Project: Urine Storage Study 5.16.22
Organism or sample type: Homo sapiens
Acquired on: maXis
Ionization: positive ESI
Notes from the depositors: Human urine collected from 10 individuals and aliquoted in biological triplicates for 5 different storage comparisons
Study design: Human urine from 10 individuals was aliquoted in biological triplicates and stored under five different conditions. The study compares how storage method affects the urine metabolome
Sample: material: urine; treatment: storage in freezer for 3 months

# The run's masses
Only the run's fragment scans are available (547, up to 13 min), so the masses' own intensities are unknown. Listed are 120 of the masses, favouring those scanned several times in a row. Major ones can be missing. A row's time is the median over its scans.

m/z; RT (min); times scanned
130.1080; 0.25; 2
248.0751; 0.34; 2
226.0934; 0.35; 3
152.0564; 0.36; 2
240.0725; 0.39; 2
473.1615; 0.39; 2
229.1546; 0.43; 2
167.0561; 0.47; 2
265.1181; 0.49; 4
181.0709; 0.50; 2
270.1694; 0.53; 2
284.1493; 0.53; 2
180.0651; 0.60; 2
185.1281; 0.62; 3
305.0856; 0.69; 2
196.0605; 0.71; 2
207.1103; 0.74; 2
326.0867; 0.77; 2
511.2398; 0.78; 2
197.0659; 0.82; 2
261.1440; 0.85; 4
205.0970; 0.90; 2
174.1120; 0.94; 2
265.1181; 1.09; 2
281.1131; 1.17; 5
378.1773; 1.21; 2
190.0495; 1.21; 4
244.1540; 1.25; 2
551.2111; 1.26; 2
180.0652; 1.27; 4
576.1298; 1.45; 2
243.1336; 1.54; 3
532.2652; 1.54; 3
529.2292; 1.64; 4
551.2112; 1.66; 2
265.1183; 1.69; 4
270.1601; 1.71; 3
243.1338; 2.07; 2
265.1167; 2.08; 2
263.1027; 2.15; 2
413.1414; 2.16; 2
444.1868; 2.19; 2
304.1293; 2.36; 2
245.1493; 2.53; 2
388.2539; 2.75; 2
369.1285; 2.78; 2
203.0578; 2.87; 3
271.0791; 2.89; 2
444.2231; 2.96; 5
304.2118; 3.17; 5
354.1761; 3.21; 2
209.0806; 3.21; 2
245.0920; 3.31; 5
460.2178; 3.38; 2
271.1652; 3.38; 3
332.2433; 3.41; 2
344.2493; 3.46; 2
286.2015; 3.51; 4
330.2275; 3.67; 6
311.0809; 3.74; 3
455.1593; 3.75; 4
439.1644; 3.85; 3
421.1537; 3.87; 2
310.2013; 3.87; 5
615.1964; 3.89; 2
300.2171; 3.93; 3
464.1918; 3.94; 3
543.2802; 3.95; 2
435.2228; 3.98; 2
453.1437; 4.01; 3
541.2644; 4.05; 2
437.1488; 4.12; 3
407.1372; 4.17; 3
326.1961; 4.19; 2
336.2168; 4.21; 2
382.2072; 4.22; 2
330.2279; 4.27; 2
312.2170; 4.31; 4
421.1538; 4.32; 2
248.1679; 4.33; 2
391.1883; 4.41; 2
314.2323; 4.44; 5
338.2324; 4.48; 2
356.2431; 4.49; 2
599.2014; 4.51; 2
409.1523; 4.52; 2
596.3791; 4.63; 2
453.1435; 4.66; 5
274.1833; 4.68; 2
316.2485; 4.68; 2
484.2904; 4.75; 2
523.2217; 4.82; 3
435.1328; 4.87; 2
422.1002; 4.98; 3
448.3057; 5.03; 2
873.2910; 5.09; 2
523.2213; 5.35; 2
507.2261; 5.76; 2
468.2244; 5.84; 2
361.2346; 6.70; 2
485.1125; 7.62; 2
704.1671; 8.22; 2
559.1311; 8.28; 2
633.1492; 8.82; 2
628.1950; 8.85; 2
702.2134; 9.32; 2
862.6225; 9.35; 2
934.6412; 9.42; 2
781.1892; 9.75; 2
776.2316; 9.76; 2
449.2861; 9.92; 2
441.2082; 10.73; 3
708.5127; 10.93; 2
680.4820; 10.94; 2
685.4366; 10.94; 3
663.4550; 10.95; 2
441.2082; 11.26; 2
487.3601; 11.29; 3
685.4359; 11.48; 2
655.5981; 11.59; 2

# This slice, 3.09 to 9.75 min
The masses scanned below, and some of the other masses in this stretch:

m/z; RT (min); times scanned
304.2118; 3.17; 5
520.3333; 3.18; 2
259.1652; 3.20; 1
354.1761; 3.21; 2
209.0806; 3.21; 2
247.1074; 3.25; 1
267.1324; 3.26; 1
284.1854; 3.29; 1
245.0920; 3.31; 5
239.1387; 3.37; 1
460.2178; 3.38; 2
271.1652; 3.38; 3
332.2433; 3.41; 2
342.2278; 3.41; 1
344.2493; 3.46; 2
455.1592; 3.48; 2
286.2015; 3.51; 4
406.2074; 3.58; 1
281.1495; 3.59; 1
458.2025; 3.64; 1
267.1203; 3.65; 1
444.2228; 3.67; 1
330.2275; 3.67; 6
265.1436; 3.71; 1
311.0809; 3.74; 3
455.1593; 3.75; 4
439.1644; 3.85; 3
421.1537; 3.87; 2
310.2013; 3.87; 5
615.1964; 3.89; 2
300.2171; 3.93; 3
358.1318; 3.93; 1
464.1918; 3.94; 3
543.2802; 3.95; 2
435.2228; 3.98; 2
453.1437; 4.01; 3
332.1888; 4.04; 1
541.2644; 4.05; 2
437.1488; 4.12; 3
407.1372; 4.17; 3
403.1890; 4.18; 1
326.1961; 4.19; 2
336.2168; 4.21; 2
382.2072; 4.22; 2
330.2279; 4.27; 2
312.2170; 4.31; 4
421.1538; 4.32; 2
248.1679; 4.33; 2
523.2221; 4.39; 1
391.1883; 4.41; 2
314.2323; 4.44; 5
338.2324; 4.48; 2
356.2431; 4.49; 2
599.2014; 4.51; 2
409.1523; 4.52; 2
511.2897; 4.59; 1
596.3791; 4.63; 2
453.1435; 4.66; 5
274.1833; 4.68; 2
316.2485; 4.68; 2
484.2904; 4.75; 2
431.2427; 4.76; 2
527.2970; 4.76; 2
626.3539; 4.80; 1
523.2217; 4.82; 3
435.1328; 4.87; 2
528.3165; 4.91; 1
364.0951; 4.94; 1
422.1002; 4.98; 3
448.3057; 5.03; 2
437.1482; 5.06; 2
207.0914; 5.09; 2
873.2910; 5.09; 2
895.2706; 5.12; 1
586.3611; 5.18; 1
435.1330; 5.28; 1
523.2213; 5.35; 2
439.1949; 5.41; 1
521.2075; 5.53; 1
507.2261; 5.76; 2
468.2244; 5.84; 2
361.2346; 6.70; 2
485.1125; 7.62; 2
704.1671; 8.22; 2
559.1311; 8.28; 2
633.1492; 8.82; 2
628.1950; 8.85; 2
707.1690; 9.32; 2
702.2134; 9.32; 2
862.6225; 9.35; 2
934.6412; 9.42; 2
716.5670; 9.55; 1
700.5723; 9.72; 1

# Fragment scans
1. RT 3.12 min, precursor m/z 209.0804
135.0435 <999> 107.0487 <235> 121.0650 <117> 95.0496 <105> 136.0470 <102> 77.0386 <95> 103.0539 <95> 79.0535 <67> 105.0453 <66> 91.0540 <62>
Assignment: C11H13O4+; most likely C11H12O4 as [M+H]+. No structure assigned.
Assigned peaks:
135.0435 = C8H7O2+ loss of C3H6O2
121.0650 = C8H9O+ loss of C3H4O3
107.0487 = C7H7O+
103.0539 = C8H7+
95.0496 = C6H7O+
91.0540 = C7H7+
79.0535 = C6H7+
77.0386 = C6H5+

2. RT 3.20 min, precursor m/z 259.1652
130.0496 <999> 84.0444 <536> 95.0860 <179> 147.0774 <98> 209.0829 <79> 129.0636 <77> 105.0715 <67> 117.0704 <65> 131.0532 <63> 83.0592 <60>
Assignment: C12H23N2O4+; most likely C12H22N2O4 as [M+H]+. No structure assigned. Likely class: Carboxylic acids and derivatives. A better scan would help confirm this.
Ranked candidates for C12H22N2O4 [M+H]+:
17% Gln-C7:0, CCCCCCC(=O)NC(CCC(N)=O)C(=O)O
9% 4-methylhexanoylglutamine, CCC(C)CCC(=O)NC(CCC(N)=O)C(=O)O
5% CC(C)CCCC(=O)NC(CCC(N)=O)C(=O)O (in silico)
69% none of these
Assigned peaks:
130.0496 = C5H8NO3+
117.0704 = C9H9+
95.0860 = C7H11+
84.0444 = C4H6NO+
83.0592 = C4H7N2+

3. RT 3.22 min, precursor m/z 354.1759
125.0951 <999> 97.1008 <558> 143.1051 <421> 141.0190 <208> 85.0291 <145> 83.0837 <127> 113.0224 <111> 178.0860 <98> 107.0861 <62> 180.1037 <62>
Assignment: By mass alone: 113.0224 C5H5O3+, 97.1008 C7H13+.

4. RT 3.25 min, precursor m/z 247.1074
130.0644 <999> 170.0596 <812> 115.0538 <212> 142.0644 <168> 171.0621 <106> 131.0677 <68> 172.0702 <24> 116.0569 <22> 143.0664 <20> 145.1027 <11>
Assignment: The ion is C13H15N2O3+.
Assigned peaks:
170.0596 = C11H8NO+ loss of C2H7NO2
142.0644 = C10H8N+
130.0644 = C9H8N+
115.0538 = C9H7+

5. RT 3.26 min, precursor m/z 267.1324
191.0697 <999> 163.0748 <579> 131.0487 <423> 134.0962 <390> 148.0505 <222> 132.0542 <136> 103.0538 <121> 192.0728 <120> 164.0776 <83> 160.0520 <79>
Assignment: Tentative composition C13H19N2O4+. This spectrum alone may not be enough to confirm it.
Ranked candidates for C13H18N2O4 [M+H]+:
12% COC(=O)c1cc(NC(CC(C)C)C(=O)O)ccn1
11% COC(=O)c1ccc(NC(CC(C)C)C(=O)O)cn1 (in silico)
77% none of these
Assigned peaks:
191.0697 = C11H11O3+ loss of C2H8N2O
163.0748 = C10H11O2+
148.0505 = C9H8O2+•
134.0962 = C9H12N+
131.0487 = C9H7O+
103.0538 = C8H7+

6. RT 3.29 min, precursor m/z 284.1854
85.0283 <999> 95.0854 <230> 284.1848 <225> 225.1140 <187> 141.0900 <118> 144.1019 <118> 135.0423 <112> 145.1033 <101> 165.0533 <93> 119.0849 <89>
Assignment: The ion is C15H26NO4+. A better scan would help confirm this.
Assigned peaks:
284.1848 = C15H26NO4+ (precursor)
144.1019 = C7H14NO2+
141.0900 = C8H13O2+
119.0849 = C9H11+
95.0854 = C7H11+
85.0283 = C4H5O2+

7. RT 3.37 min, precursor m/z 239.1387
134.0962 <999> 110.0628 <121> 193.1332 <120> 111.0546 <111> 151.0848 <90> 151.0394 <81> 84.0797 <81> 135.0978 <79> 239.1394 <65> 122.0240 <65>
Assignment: C12H19N2O3+; most likely C12H18N2O3 as [M+H]+. No structure assigned. Likely class: Carboxylic acids and derivatives. A better scan would help confirm this.
Ranked candidates for C12H18N2O3 [M+H]+:
19% CC(=O)NC(CCCCn1cccc1)C(=O)O (in silico)
81% none of these
Assigned peaks:
239.1394 = C12H19N2O3+ (precursor)
193.1332 = C11H17N2O+ loss of CH2O2
151.0394 = C8H7O3+ loss of C4H12N2
134.0962 = C9H12N+
122.0240 = C6H4NO2+
111.0546 = C5H7N2O+
84.0797 = C5H10N+

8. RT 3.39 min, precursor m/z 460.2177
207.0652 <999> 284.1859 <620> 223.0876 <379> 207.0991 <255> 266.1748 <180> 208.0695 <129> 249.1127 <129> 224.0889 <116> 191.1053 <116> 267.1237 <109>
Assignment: C21H34NO10+; most likely C21H33NO10 as [M+H]+. No structure assigned. Likely class: Organooxygen compounds. A better scan would help confirm this.
Assigned peaks:
284.1859 = C15H26NO4+
266.1748 = C15H24NO3+
207.0652 = C11H11O4+
191.1053 = C12H15O2+

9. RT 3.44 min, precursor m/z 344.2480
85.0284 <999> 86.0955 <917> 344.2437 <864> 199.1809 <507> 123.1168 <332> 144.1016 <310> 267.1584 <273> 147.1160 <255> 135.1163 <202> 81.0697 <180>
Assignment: By mass alone: 144.1016 C7H14NO2+, 135.1163 C10H15+, 123.1168 C9H15+, 86.0955 C5H12N+, 85.0284 C4H5O2+, 81.0697 C6H9+. Possible markers: 86.0955 (leucine or isoleucine immonium).

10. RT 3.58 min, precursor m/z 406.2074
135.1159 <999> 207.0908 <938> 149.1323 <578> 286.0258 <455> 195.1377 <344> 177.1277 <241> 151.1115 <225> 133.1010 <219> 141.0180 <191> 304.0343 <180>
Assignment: Tentative composition C18H32NO9+. Another ion of the same compound would help confirm this.
Assigned peaks:
195.1377 = C12H19O2+
177.1277 = C12H17O+
151.1115 = C10H15O+
149.1323 = C11H17+
141.0180 = C6H5O4+
135.1159 = C10H15+
133.1010 = C10H13+

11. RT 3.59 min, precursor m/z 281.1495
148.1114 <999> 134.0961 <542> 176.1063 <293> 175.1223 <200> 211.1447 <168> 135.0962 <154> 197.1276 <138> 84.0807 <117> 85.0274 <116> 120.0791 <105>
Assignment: C14H21N2O4+; most likely C14H20N2O4 as [M+H]+. No structure assigned.
Ranked candidates for C14H20N2O4 [M+H]+:
17% CC(=O)NC(CCCCn1c(C)ccc1C=O)C(=O)O (in silico)
83% none of these
Assigned peaks:
197.1276 = C10H17N2O2+ loss of C4H4O2
176.1063 = C11H14NO+
175.1223 = C11H15N2+
148.1114 = C10H14N+
134.0961 = C9H12N+
85.0274 = C4H5O2+
84.0807 = C5H10N+

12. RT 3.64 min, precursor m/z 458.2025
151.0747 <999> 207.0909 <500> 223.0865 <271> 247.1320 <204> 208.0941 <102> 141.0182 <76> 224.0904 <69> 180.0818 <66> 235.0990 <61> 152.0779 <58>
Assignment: C21H32NO10+; most likely C21H28O10 as [M+NH4]+. No structure assigned. A better scan would help confirm this.
Ranked candidates for C21H28O10 [M+NH4]+:
15% gamma-CEHC glucuronide, Cc1c(OC2OC(C(=O)O)C(O)C(O)C2O)cc2c(c1C)OC(C)(CCC(=O)O)CC2
85% none of these
Assigned peaks:
247.1320 = C15H19O3+
151.0747 = C9H11O2+
141.0182 = C6H5O4+

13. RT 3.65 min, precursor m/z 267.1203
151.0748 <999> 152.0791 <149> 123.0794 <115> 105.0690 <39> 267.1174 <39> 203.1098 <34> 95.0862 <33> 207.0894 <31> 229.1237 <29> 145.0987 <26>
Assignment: C12H20NaO5+; most likely C12H20O5 as [M+Na]+. No structure assigned. Another ion of the same compound would help confirm this.
Assigned peaks:
267.1174 = C12H20NaO5+ (precursor)
151.0748 = C9H11O2+
123.0794 = C8H11O+

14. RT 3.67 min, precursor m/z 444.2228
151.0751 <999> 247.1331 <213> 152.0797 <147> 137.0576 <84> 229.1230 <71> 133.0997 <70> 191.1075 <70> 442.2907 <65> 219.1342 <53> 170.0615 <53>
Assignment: Tentative composition C21H34NO9+.
Assigned peaks:
247.1331 = C15H19O3+
151.0751 = C9H11O2+

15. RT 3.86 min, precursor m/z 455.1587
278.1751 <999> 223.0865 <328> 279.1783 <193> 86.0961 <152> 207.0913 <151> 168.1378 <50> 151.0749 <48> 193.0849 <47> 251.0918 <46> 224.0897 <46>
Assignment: The ion is C22H24ClN6O3+. A better scan would help confirm this.

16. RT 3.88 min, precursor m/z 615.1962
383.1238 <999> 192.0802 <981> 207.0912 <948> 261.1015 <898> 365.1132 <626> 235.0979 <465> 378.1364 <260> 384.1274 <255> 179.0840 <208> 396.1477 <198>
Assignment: C28H32ClN6O8+; most likely C28H31ClN6O8 as [M+H]+. No structure assigned.
Assigned peaks:
261.1015 = C17H13N2O+
207.0912 = C14H11N2+
192.0802 = C14H10N+
179.0840 = C14H11+

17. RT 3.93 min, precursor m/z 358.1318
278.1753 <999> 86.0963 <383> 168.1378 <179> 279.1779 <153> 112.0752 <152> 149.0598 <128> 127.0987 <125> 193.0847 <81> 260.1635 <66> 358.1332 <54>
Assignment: C16H24NO6S+; most likely C16H23NO6S as [M+H]+. No structure assigned.
Ranked candidates for C16H23NO6S [M+H]+:
42% Desmethyltetrahydropiperine sulfate, O=C(CCCCc1ccc(O)c(OS(=O)(=O)O)c1)N1CCCCC1
7% O=C(CCCCc1ccc(OS(=O)(=O)O)c(O)c1)N1CCCCC1 (in silico)
51% none of these
Assigned peaks:
358.1332 = C16H24NO6S+ (precursor)
278.1753 = C16H24NO3+ loss of SO3
260.1635 = C16H22NO2+ loss of H2O4S
193.0847 = C11H13O3+
168.1378 = C10H18NO+
149.0598 = C9H9O2+
112.0752 = C6H10NO+
86.0963 = C5H12N+

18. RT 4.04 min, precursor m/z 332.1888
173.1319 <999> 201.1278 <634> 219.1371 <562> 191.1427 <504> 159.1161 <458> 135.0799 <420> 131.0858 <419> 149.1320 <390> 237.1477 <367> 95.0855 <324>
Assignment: The ion is C16H30NO4S+.
Assigned peaks:
237.1477 = C14H21O3+
219.1371 = C14H19O2+
191.1427 = C13H19O+
173.1319 = C13H17+
159.1161 = C12H15+
149.1320 = C11H17+
135.0799 = C9H11O+
131.0858 = C10H11+
95.0855 = C7H11+

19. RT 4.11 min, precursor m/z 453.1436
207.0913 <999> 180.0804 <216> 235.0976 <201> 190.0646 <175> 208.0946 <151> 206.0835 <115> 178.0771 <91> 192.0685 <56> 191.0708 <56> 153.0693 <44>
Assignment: The ion is C22H22ClN6O3+.
Assigned peaks:
235.0976 = C14H11N4+
207.0913 = C14H11N2+
206.0835 = C14H10N2+•
190.0646 = C14H8N+
180.0804 = C13H10N+
153.0693 = C12H9+

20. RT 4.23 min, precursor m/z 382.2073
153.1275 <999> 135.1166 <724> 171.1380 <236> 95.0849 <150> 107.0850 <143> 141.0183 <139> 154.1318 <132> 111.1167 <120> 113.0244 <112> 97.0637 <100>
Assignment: C16H32NO9+; most likely C16H28O9 as [M+NH4]+. No structure assigned.
Assigned peaks:
171.1380 = C10H19O2+
153.1275 = C10H17O+
141.0183 = C6H5O4+
135.1166 = C10H15+
111.1167 = C8H15+
107.0850 = C8H11+
97.0637 = C6H9O+
95.0849 = C7H11+

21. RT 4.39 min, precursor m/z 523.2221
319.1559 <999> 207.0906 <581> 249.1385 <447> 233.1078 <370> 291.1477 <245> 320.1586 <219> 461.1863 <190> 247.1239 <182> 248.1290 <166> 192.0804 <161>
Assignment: Ranked ion formulas (unconfirmed): C24H35N4O7S+, score 0.17.

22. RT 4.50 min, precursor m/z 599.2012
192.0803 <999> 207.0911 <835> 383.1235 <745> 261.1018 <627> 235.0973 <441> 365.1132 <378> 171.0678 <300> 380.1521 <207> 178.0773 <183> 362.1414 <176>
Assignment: C28H32ClN6O7+; most likely C28H31ClN6O7 as [M+H]+. No structure assigned. Likely class: Benzene and substituted derivatives.
Ranked candidates for C28H31ClN6O7 [M+H]+:
41% losartan n2-glucuronide, CCCCc1nc(Cl)c(CO)n1Cc1ccc(-c2ccccc2-c2nnn(C3OC(C(=O)O)C(O)C(O)C3O)n2)cc1
27% CCCCc1nc(Cl)c(CO)n1Cc1ccc(-c2ccccc2-c2nnnn2C2OC(C(=O)O)C(O)C(O)C2O)cc1
3% CCCCc1nc(Cl)c(COC2OC(C(=O)O)C(O)C(O)C2O)n1Cc1ccc(-c2ccccc2-c2nn[nH]n2)cc1
29% none of these
Assigned peaks:
380.1521 = C22H23ClN3O+
261.1018 = C17H13N2O+
235.0973 = C14H11N4+
207.0911 = C14H11N2+
192.0803 = C14H10N+
178.0773 = C14H10+•
171.0678 = C8H12ClN2+

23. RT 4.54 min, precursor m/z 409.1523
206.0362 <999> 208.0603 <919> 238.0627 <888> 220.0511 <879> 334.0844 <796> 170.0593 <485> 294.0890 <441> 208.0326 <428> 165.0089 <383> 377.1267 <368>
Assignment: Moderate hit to amlodipine, CCOC(=O)C1=C(COCCN)NC(C)=C(C(=O)OC)C1c1ccccc1Cl; C20H25ClN2O5 as [M+H]+. The formula is firmer than the structure. Alternative with the same formula: CCOC(O)=C1C(COCCN)=NC(C)=C(C(=O)OC)C1c1ccccc1Cl.
Assigned peaks:
377.1267 = C19H22ClN2O4+ loss of CH4O
334.0844 = C17H17ClNO4+ loss of C3H9NO
294.0890 = C15H17ClNO3+
238.0627 = C12H13ClNO2+
220.0511 = C12H11ClNO+
208.0603 = C10H10NO4+
206.0362 = C11H9ClNO+
170.0593 = C11H8NO+
165.0089 = C9H6ClO+

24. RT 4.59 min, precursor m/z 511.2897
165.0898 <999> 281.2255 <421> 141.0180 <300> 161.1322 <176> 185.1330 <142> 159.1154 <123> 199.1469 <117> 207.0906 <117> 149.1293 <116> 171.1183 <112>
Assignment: Tentative composition C27H43O9+.
Assigned peaks:
281.2255 = C21H29+
199.1469 = C15H19+
165.0898 = C10H13O2+
161.1322 = C12H17+
159.1154 = C12H15+
141.0180 = C6H5O4+

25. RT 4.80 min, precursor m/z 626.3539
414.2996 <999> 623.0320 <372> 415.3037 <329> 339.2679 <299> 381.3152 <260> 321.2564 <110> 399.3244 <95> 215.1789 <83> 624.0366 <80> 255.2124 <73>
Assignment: C32H52NO11+; most likely C32H51NO11 as [M+H]+. No structure assigned. Likely class: Steroids and steroid derivatives.
Ranked candidates for C32H51NO11 [M+H]+:
23% Glycochenodeoxycholic acid 3-glucuronide, CC(CCC(=O)NCC(=O)O)C1CCC2C3C(O)CC4CC(OC5OC(C(=O)O)C(O)C(O)C5O)CCC4(C)C3CCC12C
13% CC(CCC(=O)NCC(=O)O)C1CCC2C3CCC4CC(OC5OC(C(=O)O)C(O)C(O)C5O)CCC4(C)C3CC(O)C12C (in silico)
64% none of these
Assigned peaks:
414.2996 = C26H40NO3+
399.3244 = C27H43O2+
381.3152 = C27H41O+
339.2679 = C24H35O+
321.2564 = C24H33+
215.1789 = C16H23+

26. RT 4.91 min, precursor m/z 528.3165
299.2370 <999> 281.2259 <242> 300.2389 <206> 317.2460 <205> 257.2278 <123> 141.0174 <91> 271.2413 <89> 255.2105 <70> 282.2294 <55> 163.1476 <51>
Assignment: C27H46NO9+; most likely C27H42O9 as [M+NH4]+. No structure assigned. Likely class: Steroids and steroid derivatives.
Assigned peaks:
317.2460 = C21H33O2+
299.2370 = C21H31O+
281.2259 = C21H29+
271.2413 = C20H31+
255.2105 = C19H27+
163.1476 = C12H19+
141.0174 = C6H5O4+

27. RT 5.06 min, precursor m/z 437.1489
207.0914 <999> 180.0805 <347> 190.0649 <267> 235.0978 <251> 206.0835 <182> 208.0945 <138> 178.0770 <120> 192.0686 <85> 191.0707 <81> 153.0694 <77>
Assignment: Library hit: Losartan carboxylic acid; C22H21ClN6O2; [M+H]+; CCCCc1nc(Cl)c(C(=O)O)n1Cc1ccc(-c2ccccc2-c2nn[nH]n2)cc1. Belongs to Benzene and substituted derivatives.
Assigned peaks:
207.0914 = C14H11N2+
206.0835 = C14H10N2+•
190.0649 = C14H8N+
180.0805 = C13H10N+
178.0770 = C14H10+•
153.0694 = C12H9+

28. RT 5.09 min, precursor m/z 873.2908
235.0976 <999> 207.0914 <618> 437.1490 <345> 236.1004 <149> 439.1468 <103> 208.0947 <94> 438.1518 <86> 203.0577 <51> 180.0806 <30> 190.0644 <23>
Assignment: Elutes with scan 27, and the two masses fit one molecule, C22H21ClN6O2, as [M+H]+ there and [2M+H]+ here. The ion is then C44H43Cl2N12O4+.
Assigned peaks:
235.0976 = C14H11N4+
207.0914 = C14H11N2+
203.0577 = C8H12ClN2O2+

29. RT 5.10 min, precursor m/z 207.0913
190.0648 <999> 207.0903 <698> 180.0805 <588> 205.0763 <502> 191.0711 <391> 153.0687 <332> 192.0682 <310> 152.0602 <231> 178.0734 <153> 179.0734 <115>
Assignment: C14H11N2+; most likely C14H10N2 as [M+H]+. No structure assigned.
Ranked candidates for C14H10N2 [M+H]+:
8% Phenanthrene-9,10-diimine, N=C1C(=N)c2ccccc2-c2ccccc21
5% C1=c2cccc3c2=C(NN1)c1ccccc1-3
3% phenanthrene-1,2-diimine, N=C1C=Cc2c(ccc3ccccc23)C1=N
84% none of these
Assigned peaks:
207.0903 = C14H11N2+ (precursor)
190.0648 = C14H8N+ loss of NH3
180.0805 = C13H10N+ loss of HCN
179.0734 = C13H9N+•
153.0687 = C12H9+ loss of C2H2N2

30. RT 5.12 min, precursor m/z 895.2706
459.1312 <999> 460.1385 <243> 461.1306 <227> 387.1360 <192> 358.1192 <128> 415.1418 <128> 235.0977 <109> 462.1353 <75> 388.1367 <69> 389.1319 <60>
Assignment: Comes out with scan 27, and together they fit one molecule, C22H21ClN6O2, as [M+H]+ there and [2M+Na]+ here. Likely Losartan carboxylic acid, CCCCc1nc(Cl)c(C(=O)O)n1Cc1ccc(-c2ccccc2-c2nn[nH]n2)cc1 (C22H21ClN6O2, [2M+Na]+). Another ion of the same compound would help confirm this.

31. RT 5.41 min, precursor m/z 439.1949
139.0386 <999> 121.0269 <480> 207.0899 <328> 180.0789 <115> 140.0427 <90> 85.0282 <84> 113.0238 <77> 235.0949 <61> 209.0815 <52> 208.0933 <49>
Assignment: By mass alone: 139.0386 C7H7O3+, 113.0238 C5H5O3+, 85.0282 C4H5O2+.

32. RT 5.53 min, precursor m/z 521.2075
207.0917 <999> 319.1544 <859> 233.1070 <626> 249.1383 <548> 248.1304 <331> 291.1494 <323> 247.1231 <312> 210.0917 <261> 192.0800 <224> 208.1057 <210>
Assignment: Ranked ion formulas (unconfirmed): C32H29N2O5+, score 0.15.

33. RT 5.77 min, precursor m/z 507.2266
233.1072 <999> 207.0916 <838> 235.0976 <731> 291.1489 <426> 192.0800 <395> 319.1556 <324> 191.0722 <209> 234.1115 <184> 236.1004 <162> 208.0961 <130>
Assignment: C27H32ClN6O2+; most likely C27H31ClN6O2 as [M+H]+. No structure assigned.
Assigned peaks:
235.0976 = C14H11N4+
233.1072 = C16H13N2+
207.0916 = C14H11N2+
192.0800 = C14H10N+
191.0722 = C14H9N+•

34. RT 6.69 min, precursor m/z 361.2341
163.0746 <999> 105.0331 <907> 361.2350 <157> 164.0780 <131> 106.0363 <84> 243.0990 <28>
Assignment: Tentative composition C20H34NaO4+. A better scan would help confirm this.
Assigned peaks:
361.2350 = C20H34NaO4+ (precursor)
163.0746 = C10H11O2+
105.0331 = C7H5O+

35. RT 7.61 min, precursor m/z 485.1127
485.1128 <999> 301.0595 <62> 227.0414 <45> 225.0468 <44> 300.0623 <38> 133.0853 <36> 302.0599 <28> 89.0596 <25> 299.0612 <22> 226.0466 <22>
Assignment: The ion is C23H21F3N2NaO3S+. Another ion of the same compound would help confirm this.

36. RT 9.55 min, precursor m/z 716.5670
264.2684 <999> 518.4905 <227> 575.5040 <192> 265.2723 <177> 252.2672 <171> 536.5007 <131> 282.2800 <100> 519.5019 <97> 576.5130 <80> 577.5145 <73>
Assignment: Tentative: HexCer 34:1;O3 (C40H77NO9, [M+H]+). Compound class: hexosylceramide.
Assigned peaks:
536.5007 = C34H66NO3+
518.4905 = C34H64NO2+
264.2684 = C18H34N+
252.2672 = C17H34N+

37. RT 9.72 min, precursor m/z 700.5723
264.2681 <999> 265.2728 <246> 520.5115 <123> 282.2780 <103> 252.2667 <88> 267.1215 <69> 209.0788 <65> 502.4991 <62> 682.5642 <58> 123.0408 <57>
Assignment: Fragments are those of a hexosylceramide. Mass fits HexCer 18:1;O2/16:0, C40H77NO8, as [M+H]+. Double-bond positions are not determined.
Assigned peaks:
502.4991 = C34H64NO+
282.2780 = C18H36NO+
267.1215 = C14H19O5+
264.2681 = C18H34N+
252.2667 = C17H34N+

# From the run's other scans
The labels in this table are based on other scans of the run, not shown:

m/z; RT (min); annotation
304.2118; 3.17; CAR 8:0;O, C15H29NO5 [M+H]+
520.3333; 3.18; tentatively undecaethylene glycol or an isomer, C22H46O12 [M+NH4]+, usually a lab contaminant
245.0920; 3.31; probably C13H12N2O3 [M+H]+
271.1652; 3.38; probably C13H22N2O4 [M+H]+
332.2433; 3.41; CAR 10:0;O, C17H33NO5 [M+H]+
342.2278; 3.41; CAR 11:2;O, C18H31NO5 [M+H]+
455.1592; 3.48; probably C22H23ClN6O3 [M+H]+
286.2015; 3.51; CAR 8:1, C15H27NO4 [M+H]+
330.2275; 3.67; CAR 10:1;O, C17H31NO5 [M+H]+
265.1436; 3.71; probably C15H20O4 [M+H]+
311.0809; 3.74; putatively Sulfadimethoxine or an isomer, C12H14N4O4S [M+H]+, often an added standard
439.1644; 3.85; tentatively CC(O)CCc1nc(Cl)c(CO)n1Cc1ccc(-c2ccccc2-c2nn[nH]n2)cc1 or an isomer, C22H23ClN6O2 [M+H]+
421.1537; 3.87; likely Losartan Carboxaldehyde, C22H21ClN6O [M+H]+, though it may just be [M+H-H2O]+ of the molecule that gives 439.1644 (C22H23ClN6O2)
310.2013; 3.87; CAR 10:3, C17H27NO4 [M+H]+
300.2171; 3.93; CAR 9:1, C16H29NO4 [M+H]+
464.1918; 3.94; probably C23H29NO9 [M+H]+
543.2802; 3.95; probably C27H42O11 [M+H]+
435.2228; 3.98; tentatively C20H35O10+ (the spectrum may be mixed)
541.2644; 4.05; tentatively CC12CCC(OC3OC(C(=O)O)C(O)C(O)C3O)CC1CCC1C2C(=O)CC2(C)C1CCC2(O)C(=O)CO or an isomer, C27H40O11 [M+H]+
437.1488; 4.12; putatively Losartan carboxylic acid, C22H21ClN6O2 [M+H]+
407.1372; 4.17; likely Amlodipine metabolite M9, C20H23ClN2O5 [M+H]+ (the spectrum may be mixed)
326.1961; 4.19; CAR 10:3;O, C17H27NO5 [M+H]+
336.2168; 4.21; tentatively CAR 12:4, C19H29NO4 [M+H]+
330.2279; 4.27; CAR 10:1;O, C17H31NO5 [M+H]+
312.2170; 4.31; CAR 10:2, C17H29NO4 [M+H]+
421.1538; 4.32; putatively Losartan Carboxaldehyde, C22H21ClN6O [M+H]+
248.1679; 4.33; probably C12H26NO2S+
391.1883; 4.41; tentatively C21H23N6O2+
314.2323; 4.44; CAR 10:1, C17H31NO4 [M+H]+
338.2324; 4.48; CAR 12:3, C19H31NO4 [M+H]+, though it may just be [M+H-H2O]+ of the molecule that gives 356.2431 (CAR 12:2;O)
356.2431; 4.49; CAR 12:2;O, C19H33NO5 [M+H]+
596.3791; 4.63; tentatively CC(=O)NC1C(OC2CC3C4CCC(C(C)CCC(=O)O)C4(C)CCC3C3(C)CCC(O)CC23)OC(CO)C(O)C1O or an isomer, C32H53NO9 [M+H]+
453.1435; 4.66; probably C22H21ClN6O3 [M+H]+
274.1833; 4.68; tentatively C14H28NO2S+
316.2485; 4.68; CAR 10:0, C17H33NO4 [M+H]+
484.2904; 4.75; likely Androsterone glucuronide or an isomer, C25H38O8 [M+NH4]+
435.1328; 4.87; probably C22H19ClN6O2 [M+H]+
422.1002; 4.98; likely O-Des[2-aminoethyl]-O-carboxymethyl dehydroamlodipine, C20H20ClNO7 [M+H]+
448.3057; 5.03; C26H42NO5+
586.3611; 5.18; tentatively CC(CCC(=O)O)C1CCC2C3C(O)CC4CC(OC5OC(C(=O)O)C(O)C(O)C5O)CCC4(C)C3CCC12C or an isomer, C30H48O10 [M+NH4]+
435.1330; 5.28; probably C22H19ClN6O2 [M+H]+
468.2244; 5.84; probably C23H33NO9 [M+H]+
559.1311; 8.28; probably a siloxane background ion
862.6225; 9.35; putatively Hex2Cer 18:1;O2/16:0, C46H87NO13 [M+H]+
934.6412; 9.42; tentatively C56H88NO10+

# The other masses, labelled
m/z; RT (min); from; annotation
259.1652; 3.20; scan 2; probably C12H22N2O4 [M+H]+
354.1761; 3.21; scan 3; unassigned
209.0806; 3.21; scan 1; probably C11H12O4 [M+H]+
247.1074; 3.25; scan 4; C13H15N2O3+
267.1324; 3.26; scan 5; tentatively C13H19N2O4+
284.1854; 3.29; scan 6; probably C15H26NO4+
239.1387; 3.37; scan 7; probably C12H18N2O3 [M+H]+
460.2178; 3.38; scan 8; probably C21H33NO10 [M+H]+
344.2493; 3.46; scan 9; unassigned
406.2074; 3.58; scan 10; tentatively C18H32NO9+
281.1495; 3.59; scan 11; probably C14H20N2O4 [M+H]+
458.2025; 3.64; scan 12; probably C21H28O10 [M+NH4]+
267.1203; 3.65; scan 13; probably C12H20O5 [M+Na]+
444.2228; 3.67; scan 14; tentatively C21H34NO9+
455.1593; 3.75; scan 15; probably C22H24ClN6O3+
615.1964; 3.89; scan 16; probably C28H31ClN6O8 [M+H]+
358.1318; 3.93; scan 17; probably C16H23NO6S [M+H]+
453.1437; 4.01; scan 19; C22H22ClN6O3+
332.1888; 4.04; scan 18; C16H30NO4S+
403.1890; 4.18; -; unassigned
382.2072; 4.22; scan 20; probably C16H28O9 [M+NH4]+
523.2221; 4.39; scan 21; unassigned
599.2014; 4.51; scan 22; probably C28H31ClN6O7 [M+H]+
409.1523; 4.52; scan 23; tentatively amlodipine or an isomer, C20H25ClN2O5 [M+H]+
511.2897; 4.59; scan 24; tentatively C27H43O9+
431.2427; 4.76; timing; probably [M+H-2H2O]+ of the molecule that gives 484.2904 (likely Androsterone glucuronide or an isomer)
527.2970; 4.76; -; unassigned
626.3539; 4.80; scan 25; probably C32H51NO11 [M+H]+
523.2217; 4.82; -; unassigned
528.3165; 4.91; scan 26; probably C27H42O9 [M+NH4]+
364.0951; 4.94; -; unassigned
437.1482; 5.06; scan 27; putatively Losartan carboxylic acid, C22H21ClN6O2 [M+H]+
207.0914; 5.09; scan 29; probably C14H10N2 [M+H]+
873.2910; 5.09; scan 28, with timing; probably [2M+H]+ of the molecule that gives 437.1482 (putatively Losartan carboxylic acid)
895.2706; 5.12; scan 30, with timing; probably [2M+Na]+ of the molecule that gives 437.1482 (putatively Losartan carboxylic acid)
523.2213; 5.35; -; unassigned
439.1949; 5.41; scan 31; unassigned
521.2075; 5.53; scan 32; unassigned
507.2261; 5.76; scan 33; probably C27H31ClN6O2 [M+H]+
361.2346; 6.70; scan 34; tentatively C20H34NaO4+
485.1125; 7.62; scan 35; probably C23H21F3N2NaO3S+
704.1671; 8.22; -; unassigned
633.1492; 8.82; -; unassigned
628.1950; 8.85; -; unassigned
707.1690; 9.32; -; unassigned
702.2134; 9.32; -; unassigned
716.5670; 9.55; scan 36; tentatively HexCer 34:1;O3 or an isomer, C40H77NO9 [M+H]+
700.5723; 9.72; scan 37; HexCer 18:1;O2/16:0, C40H77NO8 [M+H]+

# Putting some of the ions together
- At 4.75 min, 2 masses probably come from one molecule, likely Androsterone glucuronide or an isomer (C25H38O8): 484.2904 [M+NH4]+ and 431.2427 [M+H-2H2O]+.
- At 5.06 min, 3 masses probably come from one molecule, putatively Losartan carboxylic acid (C22H21ClN6O2): 437.1482 [M+H]+, 873.2910 [2M+H]+ and 895.2706 [2M+Na]+.